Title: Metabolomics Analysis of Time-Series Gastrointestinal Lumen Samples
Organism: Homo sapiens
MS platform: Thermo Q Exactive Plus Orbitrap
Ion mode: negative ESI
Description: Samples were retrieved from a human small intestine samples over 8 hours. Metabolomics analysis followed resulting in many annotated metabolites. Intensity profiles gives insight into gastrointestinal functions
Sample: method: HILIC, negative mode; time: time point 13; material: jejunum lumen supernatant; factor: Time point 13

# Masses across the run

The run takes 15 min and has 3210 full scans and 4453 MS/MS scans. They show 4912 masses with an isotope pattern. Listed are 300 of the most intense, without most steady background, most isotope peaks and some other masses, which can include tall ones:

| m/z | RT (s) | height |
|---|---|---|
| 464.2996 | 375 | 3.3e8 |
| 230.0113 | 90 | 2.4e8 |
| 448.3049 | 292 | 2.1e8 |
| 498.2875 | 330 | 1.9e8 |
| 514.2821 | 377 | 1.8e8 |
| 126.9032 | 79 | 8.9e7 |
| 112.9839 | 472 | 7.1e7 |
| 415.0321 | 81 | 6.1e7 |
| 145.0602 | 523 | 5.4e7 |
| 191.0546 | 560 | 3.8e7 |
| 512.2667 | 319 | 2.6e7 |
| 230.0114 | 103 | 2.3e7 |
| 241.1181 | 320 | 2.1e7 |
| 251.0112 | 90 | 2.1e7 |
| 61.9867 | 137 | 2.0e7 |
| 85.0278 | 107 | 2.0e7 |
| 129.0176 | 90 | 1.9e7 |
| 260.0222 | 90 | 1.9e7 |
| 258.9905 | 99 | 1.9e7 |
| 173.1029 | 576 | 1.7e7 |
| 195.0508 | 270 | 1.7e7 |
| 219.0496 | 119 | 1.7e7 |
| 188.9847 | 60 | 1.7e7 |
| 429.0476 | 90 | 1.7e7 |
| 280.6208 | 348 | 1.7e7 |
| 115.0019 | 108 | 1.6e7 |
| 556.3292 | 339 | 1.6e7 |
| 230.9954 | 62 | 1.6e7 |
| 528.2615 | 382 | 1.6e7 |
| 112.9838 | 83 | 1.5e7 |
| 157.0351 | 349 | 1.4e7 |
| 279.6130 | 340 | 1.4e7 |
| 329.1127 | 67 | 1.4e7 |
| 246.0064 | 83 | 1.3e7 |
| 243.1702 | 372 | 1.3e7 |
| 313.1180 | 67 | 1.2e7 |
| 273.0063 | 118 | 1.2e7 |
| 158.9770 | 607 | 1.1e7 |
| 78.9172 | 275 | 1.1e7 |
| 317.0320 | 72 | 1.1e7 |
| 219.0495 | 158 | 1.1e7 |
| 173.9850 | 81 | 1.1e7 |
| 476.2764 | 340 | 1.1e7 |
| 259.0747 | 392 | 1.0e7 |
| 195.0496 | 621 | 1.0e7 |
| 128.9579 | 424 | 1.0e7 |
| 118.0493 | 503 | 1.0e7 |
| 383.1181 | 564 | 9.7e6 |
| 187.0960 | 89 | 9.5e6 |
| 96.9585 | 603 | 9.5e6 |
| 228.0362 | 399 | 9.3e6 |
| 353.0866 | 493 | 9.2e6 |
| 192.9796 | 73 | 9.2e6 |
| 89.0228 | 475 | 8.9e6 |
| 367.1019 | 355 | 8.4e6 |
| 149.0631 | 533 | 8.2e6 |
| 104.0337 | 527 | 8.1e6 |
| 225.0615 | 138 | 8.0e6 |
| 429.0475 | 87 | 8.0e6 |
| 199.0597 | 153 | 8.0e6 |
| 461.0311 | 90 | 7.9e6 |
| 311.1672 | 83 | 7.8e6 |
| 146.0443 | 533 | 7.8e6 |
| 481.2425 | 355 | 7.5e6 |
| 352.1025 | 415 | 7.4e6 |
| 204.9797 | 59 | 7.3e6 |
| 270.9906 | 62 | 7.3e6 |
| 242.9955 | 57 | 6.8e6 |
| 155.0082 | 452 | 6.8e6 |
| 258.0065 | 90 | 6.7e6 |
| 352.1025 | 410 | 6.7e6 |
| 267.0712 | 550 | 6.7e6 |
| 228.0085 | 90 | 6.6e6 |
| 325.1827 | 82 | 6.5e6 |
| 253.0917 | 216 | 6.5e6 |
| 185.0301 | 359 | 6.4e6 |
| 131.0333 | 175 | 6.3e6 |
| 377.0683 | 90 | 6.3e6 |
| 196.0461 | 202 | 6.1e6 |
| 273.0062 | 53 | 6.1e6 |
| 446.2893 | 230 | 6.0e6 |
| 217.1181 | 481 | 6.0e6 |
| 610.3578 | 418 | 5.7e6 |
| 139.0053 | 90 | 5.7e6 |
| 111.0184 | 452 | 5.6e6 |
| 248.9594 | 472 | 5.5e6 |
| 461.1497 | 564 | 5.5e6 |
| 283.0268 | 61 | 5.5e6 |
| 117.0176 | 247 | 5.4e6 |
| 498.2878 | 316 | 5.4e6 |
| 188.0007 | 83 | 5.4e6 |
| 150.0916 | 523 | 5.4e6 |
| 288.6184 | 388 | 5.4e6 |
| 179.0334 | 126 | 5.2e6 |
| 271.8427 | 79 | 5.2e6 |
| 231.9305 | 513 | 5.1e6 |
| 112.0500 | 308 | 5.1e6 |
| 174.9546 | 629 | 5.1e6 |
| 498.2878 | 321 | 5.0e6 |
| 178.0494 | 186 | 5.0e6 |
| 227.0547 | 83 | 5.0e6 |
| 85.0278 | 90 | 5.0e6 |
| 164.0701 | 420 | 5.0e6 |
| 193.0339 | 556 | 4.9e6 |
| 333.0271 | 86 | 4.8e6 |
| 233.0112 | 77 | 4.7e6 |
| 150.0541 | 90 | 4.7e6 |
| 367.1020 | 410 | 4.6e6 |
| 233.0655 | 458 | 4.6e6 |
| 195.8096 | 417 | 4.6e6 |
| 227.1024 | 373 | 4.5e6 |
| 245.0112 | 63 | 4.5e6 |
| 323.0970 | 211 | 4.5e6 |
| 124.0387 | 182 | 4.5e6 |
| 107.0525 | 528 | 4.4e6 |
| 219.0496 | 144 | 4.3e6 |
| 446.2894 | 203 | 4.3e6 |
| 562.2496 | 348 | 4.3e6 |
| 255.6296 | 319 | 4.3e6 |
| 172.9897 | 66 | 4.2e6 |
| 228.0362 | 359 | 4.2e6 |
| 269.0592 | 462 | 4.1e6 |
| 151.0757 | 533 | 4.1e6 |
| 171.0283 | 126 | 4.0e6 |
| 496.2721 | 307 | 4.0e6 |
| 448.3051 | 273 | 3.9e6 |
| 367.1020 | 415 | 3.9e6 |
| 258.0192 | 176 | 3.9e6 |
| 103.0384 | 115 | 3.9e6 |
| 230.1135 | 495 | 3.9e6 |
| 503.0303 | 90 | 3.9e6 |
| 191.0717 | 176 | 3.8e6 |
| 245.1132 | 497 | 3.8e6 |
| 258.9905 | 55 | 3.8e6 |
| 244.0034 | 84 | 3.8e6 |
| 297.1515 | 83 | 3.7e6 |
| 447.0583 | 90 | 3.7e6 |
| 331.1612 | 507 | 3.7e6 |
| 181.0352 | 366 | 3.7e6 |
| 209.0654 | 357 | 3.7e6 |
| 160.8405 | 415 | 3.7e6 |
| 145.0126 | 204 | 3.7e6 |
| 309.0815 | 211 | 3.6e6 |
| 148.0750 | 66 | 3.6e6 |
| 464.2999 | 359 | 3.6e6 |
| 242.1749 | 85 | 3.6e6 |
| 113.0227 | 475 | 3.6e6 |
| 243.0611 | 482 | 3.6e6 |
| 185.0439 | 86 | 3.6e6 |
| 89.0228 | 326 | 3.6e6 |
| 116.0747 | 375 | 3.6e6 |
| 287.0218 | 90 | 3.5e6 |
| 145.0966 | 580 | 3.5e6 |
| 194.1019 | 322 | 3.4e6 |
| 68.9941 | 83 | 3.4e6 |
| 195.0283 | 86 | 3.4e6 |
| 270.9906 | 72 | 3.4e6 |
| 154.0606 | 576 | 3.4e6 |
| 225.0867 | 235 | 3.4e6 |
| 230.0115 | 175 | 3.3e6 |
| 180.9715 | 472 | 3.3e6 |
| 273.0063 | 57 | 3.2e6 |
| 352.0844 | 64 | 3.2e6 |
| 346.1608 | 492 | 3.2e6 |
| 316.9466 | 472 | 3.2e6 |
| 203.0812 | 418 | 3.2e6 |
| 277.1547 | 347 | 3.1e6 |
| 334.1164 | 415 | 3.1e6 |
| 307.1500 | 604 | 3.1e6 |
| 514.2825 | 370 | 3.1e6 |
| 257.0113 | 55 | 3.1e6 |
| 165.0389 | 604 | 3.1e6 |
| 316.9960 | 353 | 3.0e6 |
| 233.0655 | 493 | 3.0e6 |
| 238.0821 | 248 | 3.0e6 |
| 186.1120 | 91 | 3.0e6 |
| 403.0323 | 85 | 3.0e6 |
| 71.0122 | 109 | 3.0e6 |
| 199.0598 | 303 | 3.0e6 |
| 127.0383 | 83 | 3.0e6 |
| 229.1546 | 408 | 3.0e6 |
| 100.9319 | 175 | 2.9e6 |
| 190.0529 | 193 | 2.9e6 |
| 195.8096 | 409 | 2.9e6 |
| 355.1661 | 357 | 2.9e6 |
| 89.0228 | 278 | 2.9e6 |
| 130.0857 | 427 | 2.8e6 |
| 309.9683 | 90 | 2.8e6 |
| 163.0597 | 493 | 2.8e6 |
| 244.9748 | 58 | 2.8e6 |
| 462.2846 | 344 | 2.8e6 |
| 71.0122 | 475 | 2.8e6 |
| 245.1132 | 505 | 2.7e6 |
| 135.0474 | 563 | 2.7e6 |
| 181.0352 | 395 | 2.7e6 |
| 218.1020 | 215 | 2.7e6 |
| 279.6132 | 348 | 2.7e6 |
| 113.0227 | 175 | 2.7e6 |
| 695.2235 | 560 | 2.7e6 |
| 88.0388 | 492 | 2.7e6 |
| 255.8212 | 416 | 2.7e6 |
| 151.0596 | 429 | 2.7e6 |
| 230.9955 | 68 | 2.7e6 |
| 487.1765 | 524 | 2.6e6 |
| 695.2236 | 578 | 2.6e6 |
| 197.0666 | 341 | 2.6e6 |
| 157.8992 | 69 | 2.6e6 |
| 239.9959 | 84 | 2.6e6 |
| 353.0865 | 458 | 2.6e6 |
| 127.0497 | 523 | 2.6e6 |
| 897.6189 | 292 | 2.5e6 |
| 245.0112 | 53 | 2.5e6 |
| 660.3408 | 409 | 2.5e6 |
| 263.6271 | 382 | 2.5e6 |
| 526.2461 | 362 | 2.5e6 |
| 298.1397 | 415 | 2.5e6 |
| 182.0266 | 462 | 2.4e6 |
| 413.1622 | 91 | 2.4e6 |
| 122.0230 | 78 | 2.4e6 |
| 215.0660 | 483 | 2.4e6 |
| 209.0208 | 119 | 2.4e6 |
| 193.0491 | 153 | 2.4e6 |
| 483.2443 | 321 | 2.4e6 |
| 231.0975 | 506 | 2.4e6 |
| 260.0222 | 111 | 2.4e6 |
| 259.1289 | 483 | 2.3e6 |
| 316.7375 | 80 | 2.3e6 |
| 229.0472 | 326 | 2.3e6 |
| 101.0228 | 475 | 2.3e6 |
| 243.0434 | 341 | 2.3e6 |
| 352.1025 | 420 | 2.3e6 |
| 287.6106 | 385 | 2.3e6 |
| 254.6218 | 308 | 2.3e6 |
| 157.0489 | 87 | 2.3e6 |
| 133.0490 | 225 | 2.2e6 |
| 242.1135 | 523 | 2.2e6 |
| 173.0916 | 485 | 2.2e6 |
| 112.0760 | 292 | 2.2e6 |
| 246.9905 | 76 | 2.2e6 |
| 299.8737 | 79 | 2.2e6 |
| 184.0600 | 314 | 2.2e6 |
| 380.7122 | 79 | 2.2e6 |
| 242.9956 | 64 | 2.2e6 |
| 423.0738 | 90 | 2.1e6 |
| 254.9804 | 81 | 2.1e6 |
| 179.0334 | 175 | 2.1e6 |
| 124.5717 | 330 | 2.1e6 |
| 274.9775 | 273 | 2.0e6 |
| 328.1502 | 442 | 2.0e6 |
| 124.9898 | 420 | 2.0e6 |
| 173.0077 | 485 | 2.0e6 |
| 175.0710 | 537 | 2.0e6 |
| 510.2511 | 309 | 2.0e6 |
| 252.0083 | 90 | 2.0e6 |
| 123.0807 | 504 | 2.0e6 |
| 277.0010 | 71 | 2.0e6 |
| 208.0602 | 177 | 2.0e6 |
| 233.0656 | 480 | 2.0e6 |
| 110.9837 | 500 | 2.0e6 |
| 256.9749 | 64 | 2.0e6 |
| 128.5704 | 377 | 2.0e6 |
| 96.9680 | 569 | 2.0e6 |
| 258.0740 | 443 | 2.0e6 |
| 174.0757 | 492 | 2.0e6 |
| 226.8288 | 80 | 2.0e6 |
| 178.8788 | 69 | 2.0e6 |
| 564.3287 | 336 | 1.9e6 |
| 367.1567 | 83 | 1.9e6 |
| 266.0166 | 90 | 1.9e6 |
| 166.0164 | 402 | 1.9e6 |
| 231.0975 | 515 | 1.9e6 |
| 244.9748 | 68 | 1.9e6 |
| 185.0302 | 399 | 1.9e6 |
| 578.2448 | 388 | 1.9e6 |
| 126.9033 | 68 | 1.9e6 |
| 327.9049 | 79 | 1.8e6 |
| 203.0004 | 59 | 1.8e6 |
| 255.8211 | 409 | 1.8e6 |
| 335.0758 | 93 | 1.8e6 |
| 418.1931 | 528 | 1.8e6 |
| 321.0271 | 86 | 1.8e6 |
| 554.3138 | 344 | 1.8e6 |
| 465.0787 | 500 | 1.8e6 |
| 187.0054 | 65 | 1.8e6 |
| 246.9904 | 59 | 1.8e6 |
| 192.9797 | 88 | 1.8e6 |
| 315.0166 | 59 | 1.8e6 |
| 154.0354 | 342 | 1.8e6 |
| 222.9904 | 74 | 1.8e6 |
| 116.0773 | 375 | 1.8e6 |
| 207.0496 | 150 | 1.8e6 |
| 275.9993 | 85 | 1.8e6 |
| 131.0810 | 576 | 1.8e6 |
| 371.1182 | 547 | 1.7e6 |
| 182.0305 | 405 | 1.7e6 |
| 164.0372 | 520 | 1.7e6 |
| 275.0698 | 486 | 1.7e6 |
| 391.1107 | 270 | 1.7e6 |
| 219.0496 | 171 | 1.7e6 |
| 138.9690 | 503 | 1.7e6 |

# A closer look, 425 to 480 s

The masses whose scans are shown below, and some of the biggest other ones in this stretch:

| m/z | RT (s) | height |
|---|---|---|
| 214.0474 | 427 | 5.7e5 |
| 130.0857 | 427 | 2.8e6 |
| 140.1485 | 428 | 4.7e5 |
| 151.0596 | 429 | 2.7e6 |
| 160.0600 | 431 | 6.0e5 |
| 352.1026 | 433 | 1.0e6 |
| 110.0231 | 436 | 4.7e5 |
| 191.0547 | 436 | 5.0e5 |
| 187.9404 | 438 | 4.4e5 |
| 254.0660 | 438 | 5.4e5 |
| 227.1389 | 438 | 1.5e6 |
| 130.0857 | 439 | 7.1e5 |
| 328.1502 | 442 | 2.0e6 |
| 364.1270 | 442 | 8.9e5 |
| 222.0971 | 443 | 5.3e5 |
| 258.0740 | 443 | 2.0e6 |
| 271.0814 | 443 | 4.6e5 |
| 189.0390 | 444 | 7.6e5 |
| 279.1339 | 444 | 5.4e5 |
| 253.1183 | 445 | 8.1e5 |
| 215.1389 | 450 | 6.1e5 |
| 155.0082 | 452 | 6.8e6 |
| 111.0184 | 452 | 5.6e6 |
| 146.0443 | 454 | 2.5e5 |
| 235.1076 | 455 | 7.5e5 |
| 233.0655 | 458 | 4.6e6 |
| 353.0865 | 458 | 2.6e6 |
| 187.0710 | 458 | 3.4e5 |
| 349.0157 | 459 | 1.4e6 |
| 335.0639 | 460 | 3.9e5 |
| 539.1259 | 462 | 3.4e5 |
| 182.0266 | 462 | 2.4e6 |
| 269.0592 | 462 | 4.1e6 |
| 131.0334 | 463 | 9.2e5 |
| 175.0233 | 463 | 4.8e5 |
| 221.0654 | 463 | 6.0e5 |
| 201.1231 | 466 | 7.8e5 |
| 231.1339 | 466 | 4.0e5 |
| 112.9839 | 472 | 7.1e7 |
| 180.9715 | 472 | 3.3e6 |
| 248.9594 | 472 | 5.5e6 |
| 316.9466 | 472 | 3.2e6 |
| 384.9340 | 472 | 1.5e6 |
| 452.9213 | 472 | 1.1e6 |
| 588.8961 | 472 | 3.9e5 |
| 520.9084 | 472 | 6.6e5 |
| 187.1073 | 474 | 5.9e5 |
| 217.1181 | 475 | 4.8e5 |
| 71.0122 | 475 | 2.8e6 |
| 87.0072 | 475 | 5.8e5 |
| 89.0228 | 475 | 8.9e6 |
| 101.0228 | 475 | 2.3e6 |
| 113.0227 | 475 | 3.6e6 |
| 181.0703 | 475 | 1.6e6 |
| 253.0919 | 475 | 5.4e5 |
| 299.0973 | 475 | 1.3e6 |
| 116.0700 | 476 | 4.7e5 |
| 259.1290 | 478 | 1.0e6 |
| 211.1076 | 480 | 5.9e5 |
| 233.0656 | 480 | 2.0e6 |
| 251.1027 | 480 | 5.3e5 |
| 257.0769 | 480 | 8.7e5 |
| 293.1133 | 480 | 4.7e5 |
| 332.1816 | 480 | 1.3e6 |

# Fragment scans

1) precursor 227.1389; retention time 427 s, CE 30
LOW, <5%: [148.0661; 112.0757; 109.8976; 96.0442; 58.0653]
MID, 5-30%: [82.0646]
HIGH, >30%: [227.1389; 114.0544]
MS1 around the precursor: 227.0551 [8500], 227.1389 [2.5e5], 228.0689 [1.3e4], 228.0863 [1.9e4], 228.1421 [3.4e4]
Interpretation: [M-H]- of C11H20N2O3; probably Leucylproline, CC(C)CC(N)C(=O)N1CCCC1C(=O)O or a near isomer. Likely class: Carboxylic acids and derivatives.
Annotated peaks:
82.0646 C5H8N-
96.0442 C5H6NO-
112.0757 C6H10NO-
114.0544 C5H8NO2-
227.1389 precursor

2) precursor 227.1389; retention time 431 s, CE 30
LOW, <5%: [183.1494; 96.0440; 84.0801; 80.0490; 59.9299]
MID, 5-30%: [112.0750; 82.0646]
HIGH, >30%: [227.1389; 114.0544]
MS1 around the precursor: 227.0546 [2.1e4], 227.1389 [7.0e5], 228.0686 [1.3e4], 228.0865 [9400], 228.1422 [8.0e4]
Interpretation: [M-H]- of C11H20N2O3; probably Leucylproline, CC(C)CC(N)C(=O)N1CCCC1C(=O)O or a near isomer. Likely class: Carboxylic acids and derivatives.
Annotated peaks:
82.0646 C5H8N-
112.0750 C6H10NO-
114.0544 C5H8NO2-
183.1494 C10H19N2O- loss of CO2
227.1389 precursor

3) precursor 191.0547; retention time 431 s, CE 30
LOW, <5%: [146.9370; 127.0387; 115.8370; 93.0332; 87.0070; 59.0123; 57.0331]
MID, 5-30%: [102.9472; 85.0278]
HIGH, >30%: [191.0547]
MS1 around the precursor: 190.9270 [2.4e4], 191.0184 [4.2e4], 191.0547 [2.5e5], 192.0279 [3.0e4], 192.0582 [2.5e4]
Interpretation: Best ion formula, uncertain: C7H11O6-. Likely class: Organooxygen compounds.
Annotated peaks:
57.0331 C3H5O-
59.0123 C2H3O2-
85.0278 C4H5O2-
87.0070 C3H3O3-
93.0332 C6H5O-
127.0387 C6H7O3- loss of CH2O2 + H2O
191.0547 precursor

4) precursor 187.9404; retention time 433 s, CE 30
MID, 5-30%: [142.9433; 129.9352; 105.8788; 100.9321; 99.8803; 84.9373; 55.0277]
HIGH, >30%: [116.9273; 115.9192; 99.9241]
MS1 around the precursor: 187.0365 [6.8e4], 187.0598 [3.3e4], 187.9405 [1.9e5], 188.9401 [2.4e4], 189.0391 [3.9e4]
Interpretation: Likely inorganic or metal-containing ion.

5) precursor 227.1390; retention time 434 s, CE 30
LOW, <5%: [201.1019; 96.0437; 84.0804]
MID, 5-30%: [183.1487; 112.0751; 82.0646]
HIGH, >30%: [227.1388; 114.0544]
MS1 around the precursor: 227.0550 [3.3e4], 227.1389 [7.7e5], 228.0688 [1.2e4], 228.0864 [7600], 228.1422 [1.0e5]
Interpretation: [M-H]- of C11H20N2O3; probably Leucylproline, CC(C)CC(N)C(=O)N1CCCC1C(=O)O or a near isomer. Likely class: Carboxylic acids and derivatives.
Annotated peaks:
82.0646 C5H8N-
112.0751 C6H10NO-
114.0544 C5H8NO2-
183.1487 C10H19N2O- loss of CO2
227.1388 precursor

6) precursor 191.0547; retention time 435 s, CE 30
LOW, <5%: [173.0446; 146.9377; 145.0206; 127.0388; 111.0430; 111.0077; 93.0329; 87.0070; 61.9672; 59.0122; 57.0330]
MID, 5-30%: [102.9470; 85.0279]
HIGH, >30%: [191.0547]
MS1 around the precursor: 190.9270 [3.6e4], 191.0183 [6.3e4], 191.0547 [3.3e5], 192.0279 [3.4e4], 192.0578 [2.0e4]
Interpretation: Likely Quinic acid, O=C(O)C1(O)CC(O)C(O)C(O)C1 (C7H12O6, [M-H]-). Likely class: Organooxygen compounds.
Structure candidates for C7H12O6 [M-H]-, most likely first:
Quinic acid, O=C(O)C1(O)CC(O)C(O)C(O)C1 (0.87)
not listed (0.13)
Annotated peaks:
57.0330 C3H5O-
59.0122 C2H3O2- acetate or sugar cross-ring ion
85.0279 C4H5O2-
87.0070 C3H3O3-
93.0329 C6H5O-
111.0077 C5H3O3-
111.0430 C6H7O2- loss of CH4O4
127.0388 C6H7O3- loss of CH2O2 + H2O
173.0446 C7H9O5- loss of H2O
191.0547 precursor

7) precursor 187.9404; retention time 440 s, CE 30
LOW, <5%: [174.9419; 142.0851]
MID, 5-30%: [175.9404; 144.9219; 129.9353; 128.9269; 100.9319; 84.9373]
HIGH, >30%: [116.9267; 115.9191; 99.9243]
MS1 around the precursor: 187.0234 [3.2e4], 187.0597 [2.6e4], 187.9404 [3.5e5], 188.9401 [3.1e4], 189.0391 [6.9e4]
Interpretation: Likely inorganic or metal-containing ion.

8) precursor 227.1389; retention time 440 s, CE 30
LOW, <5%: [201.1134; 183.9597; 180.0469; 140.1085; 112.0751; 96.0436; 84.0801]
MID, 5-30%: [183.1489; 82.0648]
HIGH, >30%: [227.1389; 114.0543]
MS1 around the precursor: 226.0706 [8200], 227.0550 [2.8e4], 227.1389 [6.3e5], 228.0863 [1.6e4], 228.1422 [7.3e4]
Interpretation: [M-H]- of C11H20N2O3; probably Leucylproline, CC(C)CC(N)C(=O)N1CCCC1C(=O)O or a near isomer. Likely class: Carboxylic acids and derivatives.
Annotated peaks:
82.0648 C5H8N-
112.0751 C6H10NO-
114.0543 C5H8NO2-
183.1489 C10H19N2O- loss of CO2
227.1389 precursor

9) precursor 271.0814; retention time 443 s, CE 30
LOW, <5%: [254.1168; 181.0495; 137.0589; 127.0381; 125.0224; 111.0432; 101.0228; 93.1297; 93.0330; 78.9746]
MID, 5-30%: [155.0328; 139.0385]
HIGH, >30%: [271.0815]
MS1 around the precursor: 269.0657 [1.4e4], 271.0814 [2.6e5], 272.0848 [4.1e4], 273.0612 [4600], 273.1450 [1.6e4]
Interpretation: Best ion formula, uncertain: C12H15O7-.
Structure candidates, most likely first:
CC(=O)C1=C(C(C)=O)C(O)(C(C)=O)C(O)C(CO)O1 as [M-H]- (0.08)
pyrenocine B, COc1cc(=O)oc(C)c1C(=O)CC(C)O as [M+HCOO]- (0.04)
COC(=O)C(C(=O)C(=CC(=O)O)OC)C(C)C(C)=O as [M-H]- (0.04)
not listed (0.84)
Annotated peaks:
93.0330 C6H5O-
101.0228 C4H5O3-
111.0432 C6H7O2-
125.0224 C6H5O3-
127.0381 C6H7O3-
137.0589 C8H9O2-
139.0385 C7H7O3-
155.0328 C7H7O4-
181.0495 C9H9O4- loss of C3H6O3
271.0815 precursor

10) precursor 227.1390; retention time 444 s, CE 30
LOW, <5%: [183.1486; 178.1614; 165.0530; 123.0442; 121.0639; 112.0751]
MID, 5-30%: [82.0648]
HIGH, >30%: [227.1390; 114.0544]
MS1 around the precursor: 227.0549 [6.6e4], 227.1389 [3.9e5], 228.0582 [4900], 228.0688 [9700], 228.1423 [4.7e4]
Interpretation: [M-H]- of C11H20N2O3; probably Leucylproline, CC(C)CC(N)C(=O)N1CCCC1C(=O)O or a near isomer. Likely class: Carboxylic acids and derivatives.
Annotated peaks:
82.0648 C5H8N-
112.0751 C6H10NO-
114.0544 C5H8NO2-
121.0639 C8H9O-
123.0442 C7H7O2-
183.1486 C10H19N2O- loss of CO2
227.1390 precursor

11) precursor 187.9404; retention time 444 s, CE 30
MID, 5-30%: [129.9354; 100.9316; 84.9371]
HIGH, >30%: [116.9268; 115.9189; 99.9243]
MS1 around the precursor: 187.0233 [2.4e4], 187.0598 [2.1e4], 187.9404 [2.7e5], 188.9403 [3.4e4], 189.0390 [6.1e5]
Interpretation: Likely inorganic or metal-containing ion.

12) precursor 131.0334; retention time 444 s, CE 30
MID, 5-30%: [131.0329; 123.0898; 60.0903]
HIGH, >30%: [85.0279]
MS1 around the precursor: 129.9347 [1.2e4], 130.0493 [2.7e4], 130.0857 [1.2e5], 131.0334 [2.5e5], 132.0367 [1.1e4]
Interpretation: Best ion formula, uncertain: C5H7O4-.
Annotated peaks:
85.0279 C4H5O2- loss of CH2O2
131.0329 precursor

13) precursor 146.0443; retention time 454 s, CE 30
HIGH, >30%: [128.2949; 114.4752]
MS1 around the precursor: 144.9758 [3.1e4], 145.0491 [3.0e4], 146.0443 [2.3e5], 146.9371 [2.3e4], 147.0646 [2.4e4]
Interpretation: Ion formula C5H8NO4-; adduct and structure open. May be an in-source fragment. Much of the strong signal is not assigned to this ion.

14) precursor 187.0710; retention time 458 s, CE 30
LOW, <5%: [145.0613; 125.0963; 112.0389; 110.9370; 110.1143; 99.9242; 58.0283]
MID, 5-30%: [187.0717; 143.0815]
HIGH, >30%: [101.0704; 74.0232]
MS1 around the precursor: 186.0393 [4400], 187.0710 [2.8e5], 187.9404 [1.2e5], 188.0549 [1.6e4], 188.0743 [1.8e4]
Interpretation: Best formula C7H12N2O4 as [M-H]-; not identified further.
Annotated peaks:
74.0232 C2H4NO2-
101.0704 C4H9N2O- loss of C3H2O3
143.0815 C6H11N2O2- loss of CO2
187.0717 precursor

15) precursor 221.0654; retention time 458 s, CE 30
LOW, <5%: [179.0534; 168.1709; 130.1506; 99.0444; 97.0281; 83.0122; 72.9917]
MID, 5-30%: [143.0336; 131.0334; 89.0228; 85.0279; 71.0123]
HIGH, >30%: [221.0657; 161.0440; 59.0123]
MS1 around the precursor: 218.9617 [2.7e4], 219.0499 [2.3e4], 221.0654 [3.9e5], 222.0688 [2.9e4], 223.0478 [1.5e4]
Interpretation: Ion formula C8H13O7-; adduct and structure open.
Annotated peaks:
59.0123 C2H3O2-
71.0123 C3H3O2-
72.9917 C2HO3-
85.0279 C4H5O2-
89.0228 C3H5O3-
99.0444 C5H7O2-
131.0334 C5H7O4- loss of C3H6O3
143.0336 C6H7O4- loss of C2H6O3
161.0440 C6H9O5- loss of C2H4O2
221.0657 precursor

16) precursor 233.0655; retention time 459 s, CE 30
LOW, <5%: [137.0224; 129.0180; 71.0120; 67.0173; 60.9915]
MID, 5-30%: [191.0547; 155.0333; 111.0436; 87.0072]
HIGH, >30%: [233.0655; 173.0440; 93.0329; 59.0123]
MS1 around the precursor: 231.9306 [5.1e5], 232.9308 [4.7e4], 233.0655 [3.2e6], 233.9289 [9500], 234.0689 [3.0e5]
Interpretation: Ion formula C9H13O7-; adduct and structure open. Likely class: Organooxygen compounds.
Annotated peaks:
59.0123 C2H3O2-
60.9915 CHO3-
87.0072 C3H3O3-
93.0329 C6H5O-
111.0436 C6H7O2-
155.0333 C7H7O4- loss of C2H6O3
173.0440 C7H9O5- loss of C2H4O2
191.0547 C7H11O6- loss of C2H2O
233.0655 precursor

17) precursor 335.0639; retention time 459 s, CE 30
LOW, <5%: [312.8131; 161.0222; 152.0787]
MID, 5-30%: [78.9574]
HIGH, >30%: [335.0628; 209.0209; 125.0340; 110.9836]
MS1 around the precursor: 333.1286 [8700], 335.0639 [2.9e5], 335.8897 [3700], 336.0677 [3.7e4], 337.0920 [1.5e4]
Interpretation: Ion formula C11H16N2O8P-; adduct and structure open. Likely class: Pyrimidine nucleotides.
Annotated peaks:
78.9574 O3P-
110.9836 CH4O4P-
125.0340 C5H5N2O2-
209.0209 C6H10O6P-
335.0628 precursor

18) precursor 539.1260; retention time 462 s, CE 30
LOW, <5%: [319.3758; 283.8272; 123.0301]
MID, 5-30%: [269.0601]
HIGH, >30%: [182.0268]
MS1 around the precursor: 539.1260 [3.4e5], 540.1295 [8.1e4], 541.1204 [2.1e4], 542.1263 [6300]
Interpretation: [2M-H]- of C11H14N2O4S; best candidate, uncertain: 3-(Cystein-S-yl)paracetamol, CC(=O)Nc1ccc(O)c(SCC(N)C(=O)O)c1. Likely class: Carboxylic acids and derivatives. Another ion of the same compound would help confirm this.
Annotated peaks:
182.0268 C8H8NO2S-

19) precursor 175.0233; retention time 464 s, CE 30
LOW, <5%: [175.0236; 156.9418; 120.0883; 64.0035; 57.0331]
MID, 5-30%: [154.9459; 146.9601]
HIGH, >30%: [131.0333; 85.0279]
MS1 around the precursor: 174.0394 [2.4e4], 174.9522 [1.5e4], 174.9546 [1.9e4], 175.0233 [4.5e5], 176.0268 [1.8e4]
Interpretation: Best ion formula, uncertain: C6H7O6-. May be an in-source fragment.
Annotated peaks:
85.0279 C4H5O2- loss of C2H2O4
131.0333 C5H7O4- loss of CO2
175.0236 precursor

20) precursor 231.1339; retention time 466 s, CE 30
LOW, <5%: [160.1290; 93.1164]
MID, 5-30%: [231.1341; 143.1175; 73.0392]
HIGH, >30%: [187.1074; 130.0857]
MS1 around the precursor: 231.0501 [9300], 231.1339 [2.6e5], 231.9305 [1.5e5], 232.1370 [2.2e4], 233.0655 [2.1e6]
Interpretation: Likely formula C10H20N2O4 ([M-H]-, ion C10H19N2O4-).
Annotated peaks:
73.0392 C2H5N2O-
130.0857 C6H12NO2-
143.1175 C7H15N2O- loss of C3H4O3
187.1074 C8H15N2O3- loss of C2H4O
231.1341 precursor

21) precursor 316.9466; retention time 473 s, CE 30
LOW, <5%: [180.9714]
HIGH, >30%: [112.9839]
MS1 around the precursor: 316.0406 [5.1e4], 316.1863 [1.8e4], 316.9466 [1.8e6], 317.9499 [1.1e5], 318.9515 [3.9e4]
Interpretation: Reads as salt cluster ion (C5HO6F6Na2-).

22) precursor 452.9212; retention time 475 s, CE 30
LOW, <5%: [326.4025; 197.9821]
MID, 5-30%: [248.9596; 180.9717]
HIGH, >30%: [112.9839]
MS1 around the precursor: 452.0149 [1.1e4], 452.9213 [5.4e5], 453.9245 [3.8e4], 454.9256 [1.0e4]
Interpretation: Likely inorganic or metal-containing ion.

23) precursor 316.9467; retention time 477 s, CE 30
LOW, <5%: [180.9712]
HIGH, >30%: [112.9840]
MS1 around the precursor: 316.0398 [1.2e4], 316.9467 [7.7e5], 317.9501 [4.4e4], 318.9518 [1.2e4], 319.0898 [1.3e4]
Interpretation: Reads as salt cluster ion (C5HO6F6Na2-).

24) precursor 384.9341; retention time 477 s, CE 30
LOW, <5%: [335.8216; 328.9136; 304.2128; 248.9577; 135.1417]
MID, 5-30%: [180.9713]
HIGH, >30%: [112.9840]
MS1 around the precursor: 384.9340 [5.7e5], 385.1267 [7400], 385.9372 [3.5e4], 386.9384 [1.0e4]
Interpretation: Reads as salt cluster ion (C6O6F9Na2-).

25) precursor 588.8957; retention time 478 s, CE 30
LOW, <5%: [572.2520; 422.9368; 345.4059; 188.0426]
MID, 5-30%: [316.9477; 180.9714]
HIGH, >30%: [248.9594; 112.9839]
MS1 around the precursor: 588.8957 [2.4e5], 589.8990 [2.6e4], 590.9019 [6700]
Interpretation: Likely inorganic or metal-containing ion.

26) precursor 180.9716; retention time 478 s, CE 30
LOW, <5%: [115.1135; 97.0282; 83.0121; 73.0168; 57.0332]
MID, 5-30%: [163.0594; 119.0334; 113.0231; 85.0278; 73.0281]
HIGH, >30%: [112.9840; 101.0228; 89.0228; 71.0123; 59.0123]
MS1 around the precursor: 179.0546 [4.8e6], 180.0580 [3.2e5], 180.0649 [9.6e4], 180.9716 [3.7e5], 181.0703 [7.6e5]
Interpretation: Formula: undetermined. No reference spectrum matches. The spectrum may be mixed.

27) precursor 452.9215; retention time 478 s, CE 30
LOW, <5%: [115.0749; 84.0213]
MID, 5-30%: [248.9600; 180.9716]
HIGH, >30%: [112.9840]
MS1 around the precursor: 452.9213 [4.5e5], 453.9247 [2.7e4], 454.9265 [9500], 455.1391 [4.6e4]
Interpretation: Likely inorganic or metal-containing ion.

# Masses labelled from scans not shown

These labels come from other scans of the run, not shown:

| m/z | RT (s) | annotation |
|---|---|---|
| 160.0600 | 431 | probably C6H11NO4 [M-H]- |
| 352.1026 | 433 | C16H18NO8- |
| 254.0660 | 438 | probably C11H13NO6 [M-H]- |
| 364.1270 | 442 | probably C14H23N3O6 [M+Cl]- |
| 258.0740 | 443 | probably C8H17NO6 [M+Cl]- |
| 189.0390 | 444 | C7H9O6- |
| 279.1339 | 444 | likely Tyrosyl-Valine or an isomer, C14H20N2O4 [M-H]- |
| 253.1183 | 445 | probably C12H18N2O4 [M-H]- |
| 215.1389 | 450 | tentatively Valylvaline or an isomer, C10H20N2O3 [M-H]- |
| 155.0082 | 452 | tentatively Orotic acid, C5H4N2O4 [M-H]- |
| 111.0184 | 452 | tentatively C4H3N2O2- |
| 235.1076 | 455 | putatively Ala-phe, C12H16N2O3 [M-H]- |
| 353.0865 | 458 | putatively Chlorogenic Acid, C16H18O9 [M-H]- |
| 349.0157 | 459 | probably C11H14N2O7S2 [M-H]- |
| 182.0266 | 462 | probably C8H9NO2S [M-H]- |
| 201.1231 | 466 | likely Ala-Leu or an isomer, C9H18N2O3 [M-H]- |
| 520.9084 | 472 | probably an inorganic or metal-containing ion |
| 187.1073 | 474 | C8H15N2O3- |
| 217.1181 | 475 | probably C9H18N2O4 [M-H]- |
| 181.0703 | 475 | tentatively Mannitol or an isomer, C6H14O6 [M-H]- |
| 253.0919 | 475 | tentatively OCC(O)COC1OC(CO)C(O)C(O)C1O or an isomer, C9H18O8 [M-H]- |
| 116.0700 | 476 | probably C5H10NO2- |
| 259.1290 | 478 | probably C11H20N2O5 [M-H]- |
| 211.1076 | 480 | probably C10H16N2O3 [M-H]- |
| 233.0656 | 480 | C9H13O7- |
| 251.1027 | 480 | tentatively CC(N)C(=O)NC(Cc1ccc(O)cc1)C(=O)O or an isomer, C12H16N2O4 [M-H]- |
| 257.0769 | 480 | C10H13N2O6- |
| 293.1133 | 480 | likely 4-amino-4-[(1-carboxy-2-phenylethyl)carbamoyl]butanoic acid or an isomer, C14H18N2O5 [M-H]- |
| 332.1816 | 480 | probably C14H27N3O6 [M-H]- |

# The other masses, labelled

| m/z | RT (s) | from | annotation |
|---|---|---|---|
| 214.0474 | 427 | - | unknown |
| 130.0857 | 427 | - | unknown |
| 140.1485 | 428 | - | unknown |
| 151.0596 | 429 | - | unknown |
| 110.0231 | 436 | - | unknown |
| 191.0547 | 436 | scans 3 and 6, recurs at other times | likely Quinic acid, C7H12O6 [M-H]- (perhaps background, or a peak's tail) |
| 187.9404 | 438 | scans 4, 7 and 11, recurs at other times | probably an inorganic or metal-containing ion (perhaps background, or a peak's tail) |
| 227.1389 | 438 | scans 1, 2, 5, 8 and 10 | likely Leucylproline or an isomer, C11H20N2O3 [M-H]- |
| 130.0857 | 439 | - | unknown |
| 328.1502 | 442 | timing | probably [M-H]- of the molecule that gives 364.1270 (C14H23N3O6) |
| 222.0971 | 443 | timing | probably [M-H]- of the molecule that gives 258.0740 (C8H17NO6) |
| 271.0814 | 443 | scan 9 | tentatively C12H15O7- |
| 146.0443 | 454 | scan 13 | probably C5H8NO4- (the spectrum may be mixed) |
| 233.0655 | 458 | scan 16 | C9H13O7- |
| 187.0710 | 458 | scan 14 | probably C7H12N2O4 [M-H]- |
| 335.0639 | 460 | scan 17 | C11H16N2O8P- |
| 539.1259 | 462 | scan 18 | tentatively 3-(Cystein-S-yl)paracetamol, C11H14N2O4S [2M-H]- |
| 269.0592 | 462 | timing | probably [M-H]- of the molecule that gives 539.1259 (tentatively 3-(Cystein-S-yl)paracetamol) |
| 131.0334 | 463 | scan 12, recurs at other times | tentatively C5H7O4- (perhaps background, or a peak's tail) |
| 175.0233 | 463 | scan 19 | tentatively C6H7O6- |
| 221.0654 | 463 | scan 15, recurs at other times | C8H13O7- (perhaps background, or a peak's tail) |
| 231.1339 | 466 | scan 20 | probably C10H20N2O4 [M-H]- |
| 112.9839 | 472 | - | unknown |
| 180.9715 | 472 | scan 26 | unknown |
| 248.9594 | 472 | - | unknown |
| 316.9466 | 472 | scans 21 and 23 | probably a salt cluster ion |
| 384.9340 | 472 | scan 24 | probably a salt cluster ion |
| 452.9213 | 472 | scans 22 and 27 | probably an inorganic or metal-containing ion |
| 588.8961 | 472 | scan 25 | probably an inorganic or metal-containing ion |
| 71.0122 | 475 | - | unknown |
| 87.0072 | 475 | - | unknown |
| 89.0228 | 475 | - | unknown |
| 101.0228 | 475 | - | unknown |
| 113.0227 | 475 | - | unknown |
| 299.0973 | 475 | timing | probably [M+HCOO]- of the molecule that gives 253.0919 (tentatively OCC(O)COC1OC(CO)C(O)C(O)C1O or an isomer) |

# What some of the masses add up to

- At 442 s, 2 masses probably come from one molecule, C14H23N3O6: 364.1270 [M+Cl]- and 328.1502 [M-H]-.
- At 443 s, 2 masses probably come from one molecule, C8H17NO6: 258.0740 [M+Cl]- and 222.0971 [M-H]-.
- At 462 s, 2 masses probably come from one molecule, tentatively 3-(Cystein-S-yl)paracetamol (C11H14N2O4S): 539.1259 [2M-H]- and 269.0592 [M-H]-.
- At 475 s, 2 masses probably come from one molecule, tentatively OCC(O)COC1OC(CO)C(O)C(O)C1O or an isomer (C9H18O8): 253.0919 [M-H]- and 299.0973 [M+HCOO]-.